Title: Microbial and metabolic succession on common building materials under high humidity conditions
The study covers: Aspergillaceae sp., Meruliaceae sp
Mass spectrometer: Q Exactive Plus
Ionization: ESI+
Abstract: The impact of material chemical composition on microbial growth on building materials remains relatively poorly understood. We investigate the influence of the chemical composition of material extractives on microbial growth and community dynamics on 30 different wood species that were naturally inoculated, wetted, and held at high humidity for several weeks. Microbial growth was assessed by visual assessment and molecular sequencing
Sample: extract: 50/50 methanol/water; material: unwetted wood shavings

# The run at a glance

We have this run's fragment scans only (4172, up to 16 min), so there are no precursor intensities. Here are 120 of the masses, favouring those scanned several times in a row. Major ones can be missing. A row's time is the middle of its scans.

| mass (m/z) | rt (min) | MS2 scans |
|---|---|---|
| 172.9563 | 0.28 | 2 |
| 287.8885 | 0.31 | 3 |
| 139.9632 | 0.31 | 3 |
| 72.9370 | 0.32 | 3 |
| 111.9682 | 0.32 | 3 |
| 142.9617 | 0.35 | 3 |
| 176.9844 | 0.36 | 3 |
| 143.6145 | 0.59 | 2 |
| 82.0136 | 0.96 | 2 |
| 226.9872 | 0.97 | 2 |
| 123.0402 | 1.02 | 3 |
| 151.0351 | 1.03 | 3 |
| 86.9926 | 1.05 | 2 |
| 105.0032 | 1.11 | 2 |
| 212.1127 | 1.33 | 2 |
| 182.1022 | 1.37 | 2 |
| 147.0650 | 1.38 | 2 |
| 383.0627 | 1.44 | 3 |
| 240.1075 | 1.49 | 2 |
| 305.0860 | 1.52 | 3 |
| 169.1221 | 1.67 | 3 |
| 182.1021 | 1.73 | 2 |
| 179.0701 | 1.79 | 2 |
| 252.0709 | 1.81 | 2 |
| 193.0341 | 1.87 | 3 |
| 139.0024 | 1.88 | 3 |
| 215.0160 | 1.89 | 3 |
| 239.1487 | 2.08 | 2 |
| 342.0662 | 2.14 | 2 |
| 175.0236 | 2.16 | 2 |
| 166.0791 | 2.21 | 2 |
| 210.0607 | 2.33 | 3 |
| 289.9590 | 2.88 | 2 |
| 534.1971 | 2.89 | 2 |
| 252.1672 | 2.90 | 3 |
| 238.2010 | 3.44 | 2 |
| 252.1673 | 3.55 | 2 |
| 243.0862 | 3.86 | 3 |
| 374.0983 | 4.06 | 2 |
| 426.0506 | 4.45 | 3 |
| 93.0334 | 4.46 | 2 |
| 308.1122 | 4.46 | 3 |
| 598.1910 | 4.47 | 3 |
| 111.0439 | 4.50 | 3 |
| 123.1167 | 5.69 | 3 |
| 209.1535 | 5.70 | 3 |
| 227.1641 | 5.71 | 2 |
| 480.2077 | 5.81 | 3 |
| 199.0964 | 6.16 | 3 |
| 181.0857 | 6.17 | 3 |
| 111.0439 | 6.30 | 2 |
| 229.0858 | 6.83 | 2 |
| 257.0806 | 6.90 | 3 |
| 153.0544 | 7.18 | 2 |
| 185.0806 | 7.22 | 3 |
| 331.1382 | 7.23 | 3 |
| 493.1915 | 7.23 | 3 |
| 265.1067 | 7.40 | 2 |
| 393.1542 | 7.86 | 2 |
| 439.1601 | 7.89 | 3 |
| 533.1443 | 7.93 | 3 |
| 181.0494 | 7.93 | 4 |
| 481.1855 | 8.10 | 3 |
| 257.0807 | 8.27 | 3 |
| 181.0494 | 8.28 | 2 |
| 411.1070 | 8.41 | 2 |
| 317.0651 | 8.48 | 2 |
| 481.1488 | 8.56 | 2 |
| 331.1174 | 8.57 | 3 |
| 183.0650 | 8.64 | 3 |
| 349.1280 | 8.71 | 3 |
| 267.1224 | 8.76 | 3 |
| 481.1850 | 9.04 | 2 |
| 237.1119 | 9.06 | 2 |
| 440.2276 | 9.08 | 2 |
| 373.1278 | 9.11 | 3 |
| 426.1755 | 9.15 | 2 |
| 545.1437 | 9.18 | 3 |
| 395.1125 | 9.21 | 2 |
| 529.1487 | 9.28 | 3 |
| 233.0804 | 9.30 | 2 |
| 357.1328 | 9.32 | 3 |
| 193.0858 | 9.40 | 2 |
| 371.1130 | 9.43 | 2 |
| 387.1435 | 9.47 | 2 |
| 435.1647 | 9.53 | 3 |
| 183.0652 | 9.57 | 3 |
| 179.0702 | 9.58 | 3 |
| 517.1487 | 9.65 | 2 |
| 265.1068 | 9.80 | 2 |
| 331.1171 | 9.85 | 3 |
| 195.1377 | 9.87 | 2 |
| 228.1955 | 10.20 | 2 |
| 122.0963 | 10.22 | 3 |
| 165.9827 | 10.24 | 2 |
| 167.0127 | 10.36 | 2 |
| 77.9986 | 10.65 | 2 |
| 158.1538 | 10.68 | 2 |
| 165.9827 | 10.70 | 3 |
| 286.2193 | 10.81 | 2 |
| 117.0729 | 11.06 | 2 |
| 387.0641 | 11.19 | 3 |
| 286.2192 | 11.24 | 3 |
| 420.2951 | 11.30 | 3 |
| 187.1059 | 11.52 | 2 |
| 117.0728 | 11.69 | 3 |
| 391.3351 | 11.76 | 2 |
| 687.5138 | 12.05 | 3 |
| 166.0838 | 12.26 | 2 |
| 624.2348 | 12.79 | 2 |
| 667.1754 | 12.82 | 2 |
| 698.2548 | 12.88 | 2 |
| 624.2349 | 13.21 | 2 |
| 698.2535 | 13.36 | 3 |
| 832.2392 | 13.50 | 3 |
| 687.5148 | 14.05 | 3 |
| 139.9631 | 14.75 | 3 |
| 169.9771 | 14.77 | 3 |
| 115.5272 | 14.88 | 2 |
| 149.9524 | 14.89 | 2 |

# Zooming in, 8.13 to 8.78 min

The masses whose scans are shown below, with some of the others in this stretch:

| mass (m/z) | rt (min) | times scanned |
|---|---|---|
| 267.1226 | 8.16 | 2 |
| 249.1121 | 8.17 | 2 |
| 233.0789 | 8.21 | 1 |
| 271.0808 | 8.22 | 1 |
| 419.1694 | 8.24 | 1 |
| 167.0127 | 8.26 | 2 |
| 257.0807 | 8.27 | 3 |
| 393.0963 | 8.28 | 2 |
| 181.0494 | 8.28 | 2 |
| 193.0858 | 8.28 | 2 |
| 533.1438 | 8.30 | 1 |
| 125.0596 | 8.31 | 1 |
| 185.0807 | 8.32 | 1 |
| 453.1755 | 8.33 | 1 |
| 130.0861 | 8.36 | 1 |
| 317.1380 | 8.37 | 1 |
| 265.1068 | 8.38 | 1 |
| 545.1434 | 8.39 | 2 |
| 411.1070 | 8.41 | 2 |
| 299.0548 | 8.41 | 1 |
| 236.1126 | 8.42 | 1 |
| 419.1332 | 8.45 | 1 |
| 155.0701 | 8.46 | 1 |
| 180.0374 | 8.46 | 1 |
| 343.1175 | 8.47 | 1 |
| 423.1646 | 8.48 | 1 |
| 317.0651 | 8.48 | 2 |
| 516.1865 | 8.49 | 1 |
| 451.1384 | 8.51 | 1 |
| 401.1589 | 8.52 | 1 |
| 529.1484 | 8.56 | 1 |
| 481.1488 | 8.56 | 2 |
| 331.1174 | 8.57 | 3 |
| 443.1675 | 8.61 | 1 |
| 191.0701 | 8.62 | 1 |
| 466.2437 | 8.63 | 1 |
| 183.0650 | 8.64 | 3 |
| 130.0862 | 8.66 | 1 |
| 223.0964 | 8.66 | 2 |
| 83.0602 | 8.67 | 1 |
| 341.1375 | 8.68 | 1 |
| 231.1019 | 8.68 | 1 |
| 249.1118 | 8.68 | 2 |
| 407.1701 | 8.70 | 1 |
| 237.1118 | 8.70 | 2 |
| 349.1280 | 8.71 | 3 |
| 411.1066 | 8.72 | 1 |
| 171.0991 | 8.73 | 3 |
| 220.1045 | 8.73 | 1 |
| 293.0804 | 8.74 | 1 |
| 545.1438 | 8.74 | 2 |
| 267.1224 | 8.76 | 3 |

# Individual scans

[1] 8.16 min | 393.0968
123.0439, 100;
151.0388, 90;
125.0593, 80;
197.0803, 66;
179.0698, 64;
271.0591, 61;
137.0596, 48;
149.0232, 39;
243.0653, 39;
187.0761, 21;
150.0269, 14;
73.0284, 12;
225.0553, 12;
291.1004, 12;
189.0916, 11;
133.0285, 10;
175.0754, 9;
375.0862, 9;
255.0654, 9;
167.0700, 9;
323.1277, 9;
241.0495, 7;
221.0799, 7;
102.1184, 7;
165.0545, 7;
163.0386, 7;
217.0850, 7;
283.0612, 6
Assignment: Tentative composition C22H17O7+.
Peak assignments: m/z 375.0862 C22H15O6+ | m/z 291.1004 C19H15O3+ | m/z 283.0612 C16H11O5+ | m/z 271.0591 C15H11O5+ | m/z 255.0654 C15H11O4+ | m/z 243.0653 C14H11O4+ | m/z 241.0495 C14H9O4+ | m/z 225.0553 C14H9O3+ | m/z 187.0761 C12H11O2+ | m/z 179.0698 C10H11O3+ | m/z 175.0754 C11H11O2+ | m/z 165.0545 C9H9O3+ | m/z 163.0386 C9H7O3+ | m/z 151.0388 C8H7O3+ | m/z 149.0232 C8H5O3+ | m/z 137.0596 C8H9O2+ | m/z 133.0285 C8H5O2+ | m/z 125.0593 C7H9O2+ | m/z 123.0439 C7H7O2+ | m/z 73.0284 C3H5O2+

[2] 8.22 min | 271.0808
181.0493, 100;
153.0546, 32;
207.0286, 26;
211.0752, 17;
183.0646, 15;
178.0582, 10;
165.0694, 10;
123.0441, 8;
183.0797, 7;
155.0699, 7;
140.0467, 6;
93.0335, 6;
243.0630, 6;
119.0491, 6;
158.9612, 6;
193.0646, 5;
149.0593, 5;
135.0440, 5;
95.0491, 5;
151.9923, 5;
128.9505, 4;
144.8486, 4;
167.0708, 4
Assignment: Ion C12H15O7+, likely [M+H]+ of C12H14O7; structure open.
Peak assignments: m/z 207.0286 C10H7O5+ | m/z 183.0646 C9H11O4+ | m/z 181.0493 C9H9O4+ | m/z 167.0708 C9H11O3+ | m/z 155.0699 C8H11O3+ | m/z 153.0546 C8H9O3+ | m/z 149.0593 C9H9O2+ | m/z 135.0440 C8H7O2+ | m/z 123.0441 C7H7O2+ | m/z 119.0491 C8H7O+ | m/z 95.0491 C6H7O+ | m/z 93.0335 C6H5O+

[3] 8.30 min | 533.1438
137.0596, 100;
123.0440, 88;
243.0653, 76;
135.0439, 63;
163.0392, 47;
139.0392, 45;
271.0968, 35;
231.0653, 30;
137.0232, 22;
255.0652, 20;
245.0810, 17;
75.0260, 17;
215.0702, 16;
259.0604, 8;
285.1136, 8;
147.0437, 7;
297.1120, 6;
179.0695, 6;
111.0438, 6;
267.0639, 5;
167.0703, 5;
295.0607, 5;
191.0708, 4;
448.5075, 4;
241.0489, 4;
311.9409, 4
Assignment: Ion C29H25O10+, likely [M+H]+ of C29H24O10; structure open.
Peak assignments: m/z 297.1120 C18H17O4+ | m/z 295.0607 C17H11O5+ | m/z 285.1136 C17H17O4+ | m/z 271.0968 C16H15O4+ | m/z 267.0639 C16H11O4+ | m/z 259.0604 C14H11O5+ | m/z 255.0652 C15H11O4+ | m/z 245.0810 C14H13O4+ | m/z 243.0653 C14H11O4+ | m/z 241.0489 C14H9O4+ | m/z 231.0653 C13H11O4+ | m/z 215.0702 C13H11O3+ | m/z 191.0708 C11H11O3+ | m/z 179.0695 C10H11O3+ | m/z 167.0703 C9H11O3+ | m/z 163.0392 C9H7O3+ | m/z 147.0437 C9H7O2+ | m/z 139.0392 C7H7O3+ | m/z 137.0596 C8H9O2+ | m/z 137.0232 C7H5O3+ | m/z 135.0439 C8H7O2+ | m/z 123.0440 C7H7O2+ | m/z 111.0438 C6H7O2+

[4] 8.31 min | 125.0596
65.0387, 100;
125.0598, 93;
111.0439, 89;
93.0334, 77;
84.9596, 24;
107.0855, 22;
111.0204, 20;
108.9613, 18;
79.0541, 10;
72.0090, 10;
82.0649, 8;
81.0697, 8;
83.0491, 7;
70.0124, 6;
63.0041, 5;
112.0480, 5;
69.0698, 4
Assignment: Tentatively Guaiacol, COc1ccccc1O or a related isomer (C7H8O2, [M+H]+).
Possible structures for C7H8O2 [M+H]+ (probability): Guaiacol, COc1ccccc1O: 0.37 | methyl cyclopenta-1,4-diene-1-carboxylate, COC(=O)C1=CCC=C1: 0.05 | other: 0.58
Peak assignments: m/z 125.0598 C7H9O2+ precursor | m/z 111.0439 C6H7O2+ | m/z 93.0334 C6H5O+ | m/z 83.0491 C5H7O+ | m/z 81.0697 C6H9+ | m/z 79.0541 C6H7+ | m/z 69.0698 C5H9+ | m/z 65.0387 C5H5+

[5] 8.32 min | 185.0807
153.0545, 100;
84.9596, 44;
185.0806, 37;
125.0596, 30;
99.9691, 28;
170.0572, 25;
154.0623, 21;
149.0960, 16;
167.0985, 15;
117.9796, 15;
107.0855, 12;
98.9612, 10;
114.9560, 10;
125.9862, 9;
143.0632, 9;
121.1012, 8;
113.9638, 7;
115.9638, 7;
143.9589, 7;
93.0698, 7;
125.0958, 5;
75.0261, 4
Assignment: Ion C9H13O4+, likely [M+H]+ of C9H12O4; structure open.
Peak assignments: m/z 185.0806 C9H13O4+ precursor | m/z 170.0572 C8H10O4+• | m/z 154.0623 C8H10O3+• | m/z 153.0545 C8H9O3+ | m/z 125.0596 C7H9O2+ | m/z 107.0855 C8H11+ | m/z 93.0698 C7H9+

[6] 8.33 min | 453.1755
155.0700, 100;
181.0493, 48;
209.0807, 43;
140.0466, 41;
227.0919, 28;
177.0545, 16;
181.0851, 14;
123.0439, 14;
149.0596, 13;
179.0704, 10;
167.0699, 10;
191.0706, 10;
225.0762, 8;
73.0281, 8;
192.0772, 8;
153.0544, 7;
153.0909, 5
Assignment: Composition C22H29O10+; not identified further. Likely class: Organooxygen compounds.
Peak assignments: m/z 227.0919 C11H15O5+ | m/z 225.0762 C11H13O5+ | m/z 209.0807 C11H13O4+ | m/z 191.0706 C11H11O3+ | m/z 181.0851 C10H13O3+ | m/z 181.0493 C9H9O4+ | m/z 179.0704 C10H11O3+ | m/z 177.0545 C10H9O3+ | m/z 167.0699 C9H11O3+ | m/z 155.0700 C8H11O3+ | m/z 153.0909 C9H13O2+ | m/z 153.0544 C8H9O3+ | m/z 149.0596 C9H9O2+ | m/z 140.0466 C7H8O3+• | m/z 123.0439 C7H7O2+ | m/z 73.0281 C3H5O2+

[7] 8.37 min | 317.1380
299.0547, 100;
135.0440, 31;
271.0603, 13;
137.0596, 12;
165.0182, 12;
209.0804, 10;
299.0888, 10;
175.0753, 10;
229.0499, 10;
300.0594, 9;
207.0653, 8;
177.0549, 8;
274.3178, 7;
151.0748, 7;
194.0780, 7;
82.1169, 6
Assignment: Tentative composition C18H21O5+. Much of the strong signal is not assigned to this ion.

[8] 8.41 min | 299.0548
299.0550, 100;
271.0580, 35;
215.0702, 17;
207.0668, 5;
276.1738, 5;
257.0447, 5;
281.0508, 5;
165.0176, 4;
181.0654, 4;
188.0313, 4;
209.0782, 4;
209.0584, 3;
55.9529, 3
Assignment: Tentative composition C16H11O6+.

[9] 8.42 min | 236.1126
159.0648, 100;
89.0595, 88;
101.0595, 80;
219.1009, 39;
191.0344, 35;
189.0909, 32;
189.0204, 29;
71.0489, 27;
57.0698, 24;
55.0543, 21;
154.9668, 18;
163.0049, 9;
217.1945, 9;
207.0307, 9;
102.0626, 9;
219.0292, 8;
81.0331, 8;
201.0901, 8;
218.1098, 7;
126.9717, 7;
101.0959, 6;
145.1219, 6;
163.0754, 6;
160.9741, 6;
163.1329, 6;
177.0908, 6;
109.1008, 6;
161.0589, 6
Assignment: Composition C9H18NO6+; not identified further.
Peak assignments: m/z 159.0648 C7H11O4+ | m/z 145.1219 C8H17O2+ | m/z 109.1008 C8H13+ | m/z 101.0959 C6H13O+ | m/z 101.0595 C5H9O2+ | m/z 89.0595 C4H9O2+ | m/z 81.0331 C5H5O+ | m/z 71.0489 C4H7O+ | m/z 57.0698 C4H9+ | m/z 55.0543 C4H7+

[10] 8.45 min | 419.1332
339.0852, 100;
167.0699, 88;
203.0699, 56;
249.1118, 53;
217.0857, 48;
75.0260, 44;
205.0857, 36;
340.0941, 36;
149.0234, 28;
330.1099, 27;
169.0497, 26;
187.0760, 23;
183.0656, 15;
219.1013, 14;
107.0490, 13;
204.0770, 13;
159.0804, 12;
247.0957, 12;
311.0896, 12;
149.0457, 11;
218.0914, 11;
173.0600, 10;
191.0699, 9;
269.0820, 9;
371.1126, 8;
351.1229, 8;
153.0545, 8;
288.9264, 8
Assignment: Tentative composition C21H23O9+.
Peak assignments: m/z 371.1126 C20H19O7+ | m/z 340.0941 C19H16O6+• | m/z 339.0852 C19H15O6+ | m/z 330.1099 C18H18O6+• | m/z 311.0896 C18H15O5+ | m/z 269.0820 C16H13O4+ | m/z 249.1118 C14H17O4+ | m/z 247.0957 C14H15O4+ | m/z 219.1013 C13H15O3+ | m/z 217.0857 C13H13O3+ | m/z 205.0857 C12H13O3+ | m/z 204.0770 C12H12O3+• | m/z 203.0699 C12H11O3+ | m/z 191.0699 C11H11O3+ | m/z 187.0760 C12H11O2+ | m/z 183.0656 C9H11O4+ | m/z 173.0600 C11H9O2+ | m/z 169.0497 C8H9O4+ | m/z 167.0699 C9H11O3+ | m/z 159.0804 C11H11O+ | m/z 153.0545 C8H9O3+ | m/z 149.0234 C8H5O3+ | m/z 107.0490 C7H7O+

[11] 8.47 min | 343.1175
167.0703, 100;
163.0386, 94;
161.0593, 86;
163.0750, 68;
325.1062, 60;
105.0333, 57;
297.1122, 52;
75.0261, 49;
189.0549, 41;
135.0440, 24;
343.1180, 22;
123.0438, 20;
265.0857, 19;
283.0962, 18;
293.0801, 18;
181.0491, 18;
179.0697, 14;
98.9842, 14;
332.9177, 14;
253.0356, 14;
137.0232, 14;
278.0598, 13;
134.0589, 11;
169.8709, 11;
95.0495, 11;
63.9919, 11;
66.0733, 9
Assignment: Composition C19H19O6+; not identified further.
Peak assignments: m/z 343.1180 C19H19O6+ precursor | m/z 325.1062 C19H17O5+ | m/z 297.1122 C18H17O4+ | m/z 293.0801 C18H13O4+ | m/z 283.0962 C17H15O4+ | m/z 265.0857 C17H13O3+ | m/z 189.0549 C11H9O3+ | m/z 181.0491 C9H9O4+ | m/z 179.0697 C10H11O3+ | m/z 167.0703 C9H11O3+ | m/z 163.0750 C10H11O2+ | m/z 163.0386 C9H7O3+ | m/z 161.0593 C10H9O2+ | m/z 137.0232 C7H5O3+ | m/z 135.0440 C8H7O2+ | m/z 123.0438 C7H7O2+ | m/z 105.0333 C7H5O+ | m/z 95.0495 C6H7O+

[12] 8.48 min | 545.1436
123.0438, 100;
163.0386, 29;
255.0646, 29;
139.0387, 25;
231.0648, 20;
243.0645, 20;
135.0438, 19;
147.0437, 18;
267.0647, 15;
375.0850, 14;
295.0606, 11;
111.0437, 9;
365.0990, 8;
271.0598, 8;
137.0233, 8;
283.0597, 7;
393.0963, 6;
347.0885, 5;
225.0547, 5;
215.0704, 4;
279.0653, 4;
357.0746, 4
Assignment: Ion C30H25O10+, likely [M+H]+ of C30H24O10; structure open.
Peak assignments: m/z 393.0963 C22H17O7+ | m/z 375.0850 C22H15O6+ | m/z 357.0746 C22H13O5+ | m/z 295.0606 C17H11O5+ | m/z 283.0597 C16H11O5+ | m/z 279.0653 C17H11O4+ | m/z 271.0598 C15H11O5+ | m/z 267.0647 C16H11O4+ | m/z 255.0646 C15H11O4+ | m/z 243.0645 C14H11O4+ | m/z 231.0648 C13H11O4+ | m/z 225.0547 C14H9O3+ | m/z 215.0704 C13H11O3+ | m/z 163.0386 C9H7O3+ | m/z 147.0437 C9H7O2+ | m/z 139.0387 C7H7O3+ | m/z 137.0233 C7H5O3+ | m/z 135.0438 C8H7O2+ | m/z 123.0438 C7H7O2+ | m/z 111.0437 C6H7O2+

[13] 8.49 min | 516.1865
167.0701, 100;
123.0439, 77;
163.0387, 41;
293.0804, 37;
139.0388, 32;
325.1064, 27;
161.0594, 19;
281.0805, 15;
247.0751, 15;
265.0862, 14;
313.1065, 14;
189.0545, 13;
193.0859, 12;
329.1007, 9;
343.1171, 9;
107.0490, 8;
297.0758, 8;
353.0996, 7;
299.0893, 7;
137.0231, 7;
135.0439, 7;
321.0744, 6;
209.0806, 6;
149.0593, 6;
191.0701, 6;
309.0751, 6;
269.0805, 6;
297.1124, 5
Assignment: Tentative composition C26H30NO10+.
Possible structures for C26H26O10 [M+NH4]+ (probability): Phylloflavan, O=C(CC(O)CCc1ccc(O)c(O)c1)OC1Cc2c(O)cc(O)cc2OC1c1ccc(O)c(O)c1: 0.38 | O=C(CC(O)CCc1ccc(O)c(O)c1)OC1Cc2cc(O)c(O)cc2OC1c1ccc(O)c(O)c1: 0.03 | other: 0.59
Peak assignments: m/z 343.1171 C19H19O6+ | m/z 329.1007 C18H17O6+ | m/z 325.1064 C19H17O5+ | m/z 321.0744 C19H13O5+ | m/z 313.1065 C18H17O5+ | m/z 309.0751 C18H13O5+ | m/z 297.1124 C18H17O4+ | m/z 297.0758 C17H13O5+ | m/z 293.0804 C18H13O4+ | m/z 281.0805 C17H13O4+ | m/z 269.0805 C16H13O4+ | m/z 265.0862 C17H13O3+ | m/z 247.0751 C17H11O2+ | m/z 209.0806 C11H13O4+ | m/z 193.0859 C11H13O3+ | m/z 191.0701 C11H11O3+ | m/z 189.0545 C11H9O3+ | m/z 167.0701 C9H11O3+ | m/z 163.0387 C9H7O3+ | m/z 161.0594 C10H9O2+ | m/z 149.0593 C9H9O2+ | m/z 139.0388 C7H7O3+ | m/z 137.0231 C7H5O3+ | m/z 135.0439 C8H7O2+ | m/z 123.0439 C7H7O2+ | m/z 107.0490 C7H7O+

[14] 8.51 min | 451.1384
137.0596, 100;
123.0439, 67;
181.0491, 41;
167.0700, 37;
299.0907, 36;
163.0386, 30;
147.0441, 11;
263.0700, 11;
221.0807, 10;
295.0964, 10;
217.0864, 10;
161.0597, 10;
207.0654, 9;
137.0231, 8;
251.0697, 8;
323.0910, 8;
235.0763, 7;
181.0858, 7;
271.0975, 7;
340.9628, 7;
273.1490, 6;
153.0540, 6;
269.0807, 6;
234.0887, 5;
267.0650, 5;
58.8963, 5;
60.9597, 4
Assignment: Tentative composition C25H23O8+.
Possible structures for C25H22O8 [M+H]+ (probability): Simplicildone F, CC1=C(O)C(Cc2c(O)cc(C)c3c2Oc2c(C)cc(O)c(C)c2OC3=O)=C(C)C(=O)C1=O: 0.18 | COc1cc(C2Oc3cc(C=CC(=O)c4ccc(O)cc4O)ccc3OC2CO)ccc1O: 0.09 | other: 0.73
Peak assignments: m/z 323.0910 C19H15O5+ | m/z 299.0907 C17H15O5+ | m/z 295.0964 C18H15O4+ | m/z 271.0975 C16H15O4+ | m/z 269.0807 C16H13O4+ | m/z 267.0650 C16H11O4+ | m/z 263.0700 C17H11O3+ | m/z 251.0697 C16H11O3+ | m/z 235.0763 C16H11O2+ | m/z 221.0807 C12H13O4+ | m/z 217.0864 C13H13O3+ | m/z 207.0654 C11H11O4+ | m/z 181.0858 C10H13O3+ | m/z 181.0491 C9H9O4+ | m/z 167.0700 C9H11O3+ | m/z 163.0386 C9H7O3+ | m/z 161.0597 C10H9O2+ | m/z 153.0540 C8H9O3+ | m/z 147.0441 C9H7O2+ | m/z 137.0596 C8H9O2+ | m/z 137.0231 C7H5O3+ | m/z 123.0439 C7H7O2+

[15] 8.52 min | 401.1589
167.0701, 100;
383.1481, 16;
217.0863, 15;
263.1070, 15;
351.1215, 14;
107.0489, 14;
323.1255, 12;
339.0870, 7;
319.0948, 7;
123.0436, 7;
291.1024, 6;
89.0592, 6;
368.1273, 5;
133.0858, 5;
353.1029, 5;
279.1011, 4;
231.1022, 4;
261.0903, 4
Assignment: Composition C22H25O7+; not identified further. Likely class: Furanoid lignans.
Peak assignments: m/z 383.1481 C22H23O6+ | m/z 353.1029 C20H17O6+ | m/z 351.1215 C21H19O5+ | m/z 339.0870 C19H15O6+ | m/z 319.0948 C20H15O4+ | m/z 291.1024 C19H15O3+ | m/z 279.1011 C18H15O3+ | m/z 263.1070 C18H15O2+ | m/z 231.1022 C14H15O3+ | m/z 217.0863 C13H13O3+ | m/z 167.0701 C9H11O3+ | m/z 133.0858 C6H13O3+ | m/z 123.0436 C7H7O2+ | m/z 107.0489 C7H7O+ | m/z 89.0592 C4H9O2+

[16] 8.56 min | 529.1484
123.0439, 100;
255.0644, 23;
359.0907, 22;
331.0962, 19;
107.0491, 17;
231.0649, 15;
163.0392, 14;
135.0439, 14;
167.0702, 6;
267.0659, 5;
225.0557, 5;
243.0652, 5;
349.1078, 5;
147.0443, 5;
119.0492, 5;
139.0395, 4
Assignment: Ion C30H25O9+, likely [M+H]+ of C30H24O9; structure open.
Peak assignments: m/z 359.0907 C22H15O5+ | m/z 349.1078 C21H17O5+ | m/z 331.0962 C21H15O4+ | m/z 267.0659 C16H11O4+ | m/z 255.0644 C15H11O4+ | m/z 243.0652 C14H11O4+ | m/z 231.0649 C13H11O4+ | m/z 225.0557 C14H9O3+ | m/z 167.0702 C9H11O3+ | m/z 163.0392 C9H7O3+ | m/z 147.0443 C9H7O2+ | m/z 139.0395 C7H7O3+ | m/z 135.0439 C8H7O2+ | m/z 123.0439 C7H7O2+ | m/z 119.0492 C8H7O+ | m/z 107.0491 C7H7O+

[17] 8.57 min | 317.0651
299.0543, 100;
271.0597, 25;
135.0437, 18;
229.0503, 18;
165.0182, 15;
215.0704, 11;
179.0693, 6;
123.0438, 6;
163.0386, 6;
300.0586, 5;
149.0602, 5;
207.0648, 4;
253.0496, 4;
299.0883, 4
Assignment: Tentative composition C16H13O7+. A better scan would help confirm this.
Peak assignments: m/z 299.0543 C16H11O6+ | m/z 271.0597 C15H11O5+ | m/z 253.0496 C15H9O4+ | m/z 229.0503 C13H9O4+ | m/z 215.0704 C13H11O3+ | m/z 165.0182 C8H5O4+ | m/z 163.0386 C9H7O3+ | m/z 149.0602 C9H9O2+ | m/z 135.0437 C8H7O2+ | m/z 123.0438 C7H7O2+

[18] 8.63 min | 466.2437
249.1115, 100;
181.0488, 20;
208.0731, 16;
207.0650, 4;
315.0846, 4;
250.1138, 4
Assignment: Tentative composition C24H36NO8+.
Peak assignments: m/z 249.1115 C14H17O4+ | m/z 208.0731 C11H12O4+• | m/z 207.0650 C11H11O4+ | m/z 181.0488 C9H9O4+

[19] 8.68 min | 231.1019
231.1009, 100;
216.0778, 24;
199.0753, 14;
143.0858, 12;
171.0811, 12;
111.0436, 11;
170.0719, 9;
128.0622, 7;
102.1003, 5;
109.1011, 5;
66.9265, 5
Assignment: Composition C14H15O3+; not identified further.
Peak assignments: m/z 231.1009 C14H15O3+ precursor | m/z 216.0778 C13H12O3+• | m/z 199.0753 C13H11O2+ | m/z 171.0811 C12H11O+ | m/z 170.0719 C12H10O+• | m/z 143.0858 C11H11+ | m/z 128.0622 C10H8+• | m/z 111.0436 C6H7O2+

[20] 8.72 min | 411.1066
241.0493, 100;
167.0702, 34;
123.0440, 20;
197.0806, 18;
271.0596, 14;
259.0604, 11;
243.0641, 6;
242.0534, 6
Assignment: Tentative composition C22H19O8+.
Peak assignments: m/z 271.0596 C15H11O5+ | m/z 259.0604 C14H11O5+ | m/z 243.0641 C14H11O4+ | m/z 241.0493 C14H9O4+ | m/z 197.0806 C10H13O4+ | m/z 167.0702 C9H11O3+ | m/z 123.0440 C7H7O2+

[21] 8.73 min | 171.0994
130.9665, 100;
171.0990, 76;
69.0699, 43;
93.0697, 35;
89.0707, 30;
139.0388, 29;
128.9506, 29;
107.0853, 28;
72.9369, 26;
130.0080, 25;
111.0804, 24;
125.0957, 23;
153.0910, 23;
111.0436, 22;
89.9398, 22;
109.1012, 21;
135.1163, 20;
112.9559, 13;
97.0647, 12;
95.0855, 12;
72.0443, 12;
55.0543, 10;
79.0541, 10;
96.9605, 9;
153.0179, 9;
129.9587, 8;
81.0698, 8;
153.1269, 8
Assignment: Composition C7H16NaO3+; not identified further. Another ion of the same compound would help confirm this. Much of the strong signal is not assigned to this ion.

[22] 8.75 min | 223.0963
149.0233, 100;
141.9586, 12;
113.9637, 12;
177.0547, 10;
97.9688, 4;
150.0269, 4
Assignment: Tentatively Diethyl phthalate, CCOC(=O)c1ccccc1C(=O)OCC (C12H14O4, [M+H]+).
Possible structures for C12H14O4 [M+H]+ (probability): Diethyl phthalate, CCOC(=O)c1ccccc1C(=O)OCC: 0.63 | other: 0.37
Peak assignments: m/z 177.0547 C10H9O3+ | m/z 149.0233 C8H5O3+

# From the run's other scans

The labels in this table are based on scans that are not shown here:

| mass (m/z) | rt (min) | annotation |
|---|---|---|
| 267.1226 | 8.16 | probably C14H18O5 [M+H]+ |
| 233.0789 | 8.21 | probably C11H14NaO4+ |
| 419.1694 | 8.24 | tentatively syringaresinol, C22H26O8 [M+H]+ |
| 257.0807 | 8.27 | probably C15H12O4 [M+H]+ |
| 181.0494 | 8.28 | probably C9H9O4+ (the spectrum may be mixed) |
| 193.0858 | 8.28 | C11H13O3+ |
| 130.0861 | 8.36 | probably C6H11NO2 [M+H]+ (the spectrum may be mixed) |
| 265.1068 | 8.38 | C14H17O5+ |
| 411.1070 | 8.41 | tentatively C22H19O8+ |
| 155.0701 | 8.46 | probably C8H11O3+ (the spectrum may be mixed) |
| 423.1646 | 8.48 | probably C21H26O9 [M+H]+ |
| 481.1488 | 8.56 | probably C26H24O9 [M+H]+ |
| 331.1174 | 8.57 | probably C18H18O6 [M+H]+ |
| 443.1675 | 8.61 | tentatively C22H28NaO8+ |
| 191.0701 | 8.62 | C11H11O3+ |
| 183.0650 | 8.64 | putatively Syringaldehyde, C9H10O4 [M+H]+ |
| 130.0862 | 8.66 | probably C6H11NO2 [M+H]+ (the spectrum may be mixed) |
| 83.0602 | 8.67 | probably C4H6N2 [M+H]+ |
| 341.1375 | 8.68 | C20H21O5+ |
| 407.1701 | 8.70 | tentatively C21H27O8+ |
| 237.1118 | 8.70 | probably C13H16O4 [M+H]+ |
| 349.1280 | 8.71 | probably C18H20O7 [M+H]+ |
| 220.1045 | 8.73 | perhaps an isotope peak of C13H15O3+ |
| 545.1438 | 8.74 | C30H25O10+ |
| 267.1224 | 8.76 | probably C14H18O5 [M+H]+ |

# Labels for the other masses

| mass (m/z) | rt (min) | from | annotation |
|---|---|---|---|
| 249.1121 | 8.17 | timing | probably [M+H-H2O]+ of the molecule that gives 267.1226 (C14H18O5) |
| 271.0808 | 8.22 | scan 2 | probably C12H14O7 [M+H]+ |
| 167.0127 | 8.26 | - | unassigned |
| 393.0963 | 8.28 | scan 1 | tentatively C22H17O7+ |
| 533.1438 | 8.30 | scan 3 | probably C29H24O10 [M+H]+ |
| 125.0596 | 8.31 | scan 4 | tentatively Guaiacol or an isomer, C7H8O2 [M+H]+ |
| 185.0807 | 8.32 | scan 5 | probably C9H12O4 [M+H]+ |
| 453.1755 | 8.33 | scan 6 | C22H29O10+ |
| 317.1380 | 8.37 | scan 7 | tentatively C18H21O5+ (the spectrum may be mixed) |
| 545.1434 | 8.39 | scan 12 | probably C30H24O10 [M+H]+ |
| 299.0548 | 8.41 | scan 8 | tentatively C16H11O6+ |
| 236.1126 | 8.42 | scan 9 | C9H18NO6+ |
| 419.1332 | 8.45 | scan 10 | tentatively C21H23O9+ |
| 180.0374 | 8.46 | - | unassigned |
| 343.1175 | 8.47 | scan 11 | C19H19O6+ |
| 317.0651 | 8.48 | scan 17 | tentatively C16H13O7+ |
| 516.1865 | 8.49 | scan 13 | tentatively C26H30NO10+ |
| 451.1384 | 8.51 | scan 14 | tentatively C25H23O8+ |
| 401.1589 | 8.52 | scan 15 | C22H25O7+ |
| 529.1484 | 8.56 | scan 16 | probably C30H24O9 [M+H]+ |
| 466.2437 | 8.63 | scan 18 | tentatively C24H36NO8+ |
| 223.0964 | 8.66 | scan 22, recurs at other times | tentatively Diethyl phthalate, C12H14O4 [M+H]+, usually a lab contaminant (perhaps background, or a peak's tail) |
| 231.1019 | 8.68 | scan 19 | C14H15O3+ |
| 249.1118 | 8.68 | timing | probably [M+H-H2O]+ of the molecule that gives 267.1224 (C14H18O5) |
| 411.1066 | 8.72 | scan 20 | tentatively C22H19O8+ |
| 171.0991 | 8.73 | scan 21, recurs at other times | probably C7H16NaO3+ (the spectrum may be mixed) (perhaps background, or a peak's tail) |
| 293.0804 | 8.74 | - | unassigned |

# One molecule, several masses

- At 8.16 min, 2 masses probably come from one molecule, C14H18O5: 267.1226 [M+H]+ and 249.1121 [M+H-H2O]+.
- At 8.76 min, 2 masses probably come from one molecule, C14H18O5: 267.1224 [M+H]+ and 249.1118 [M+H-H2O]+.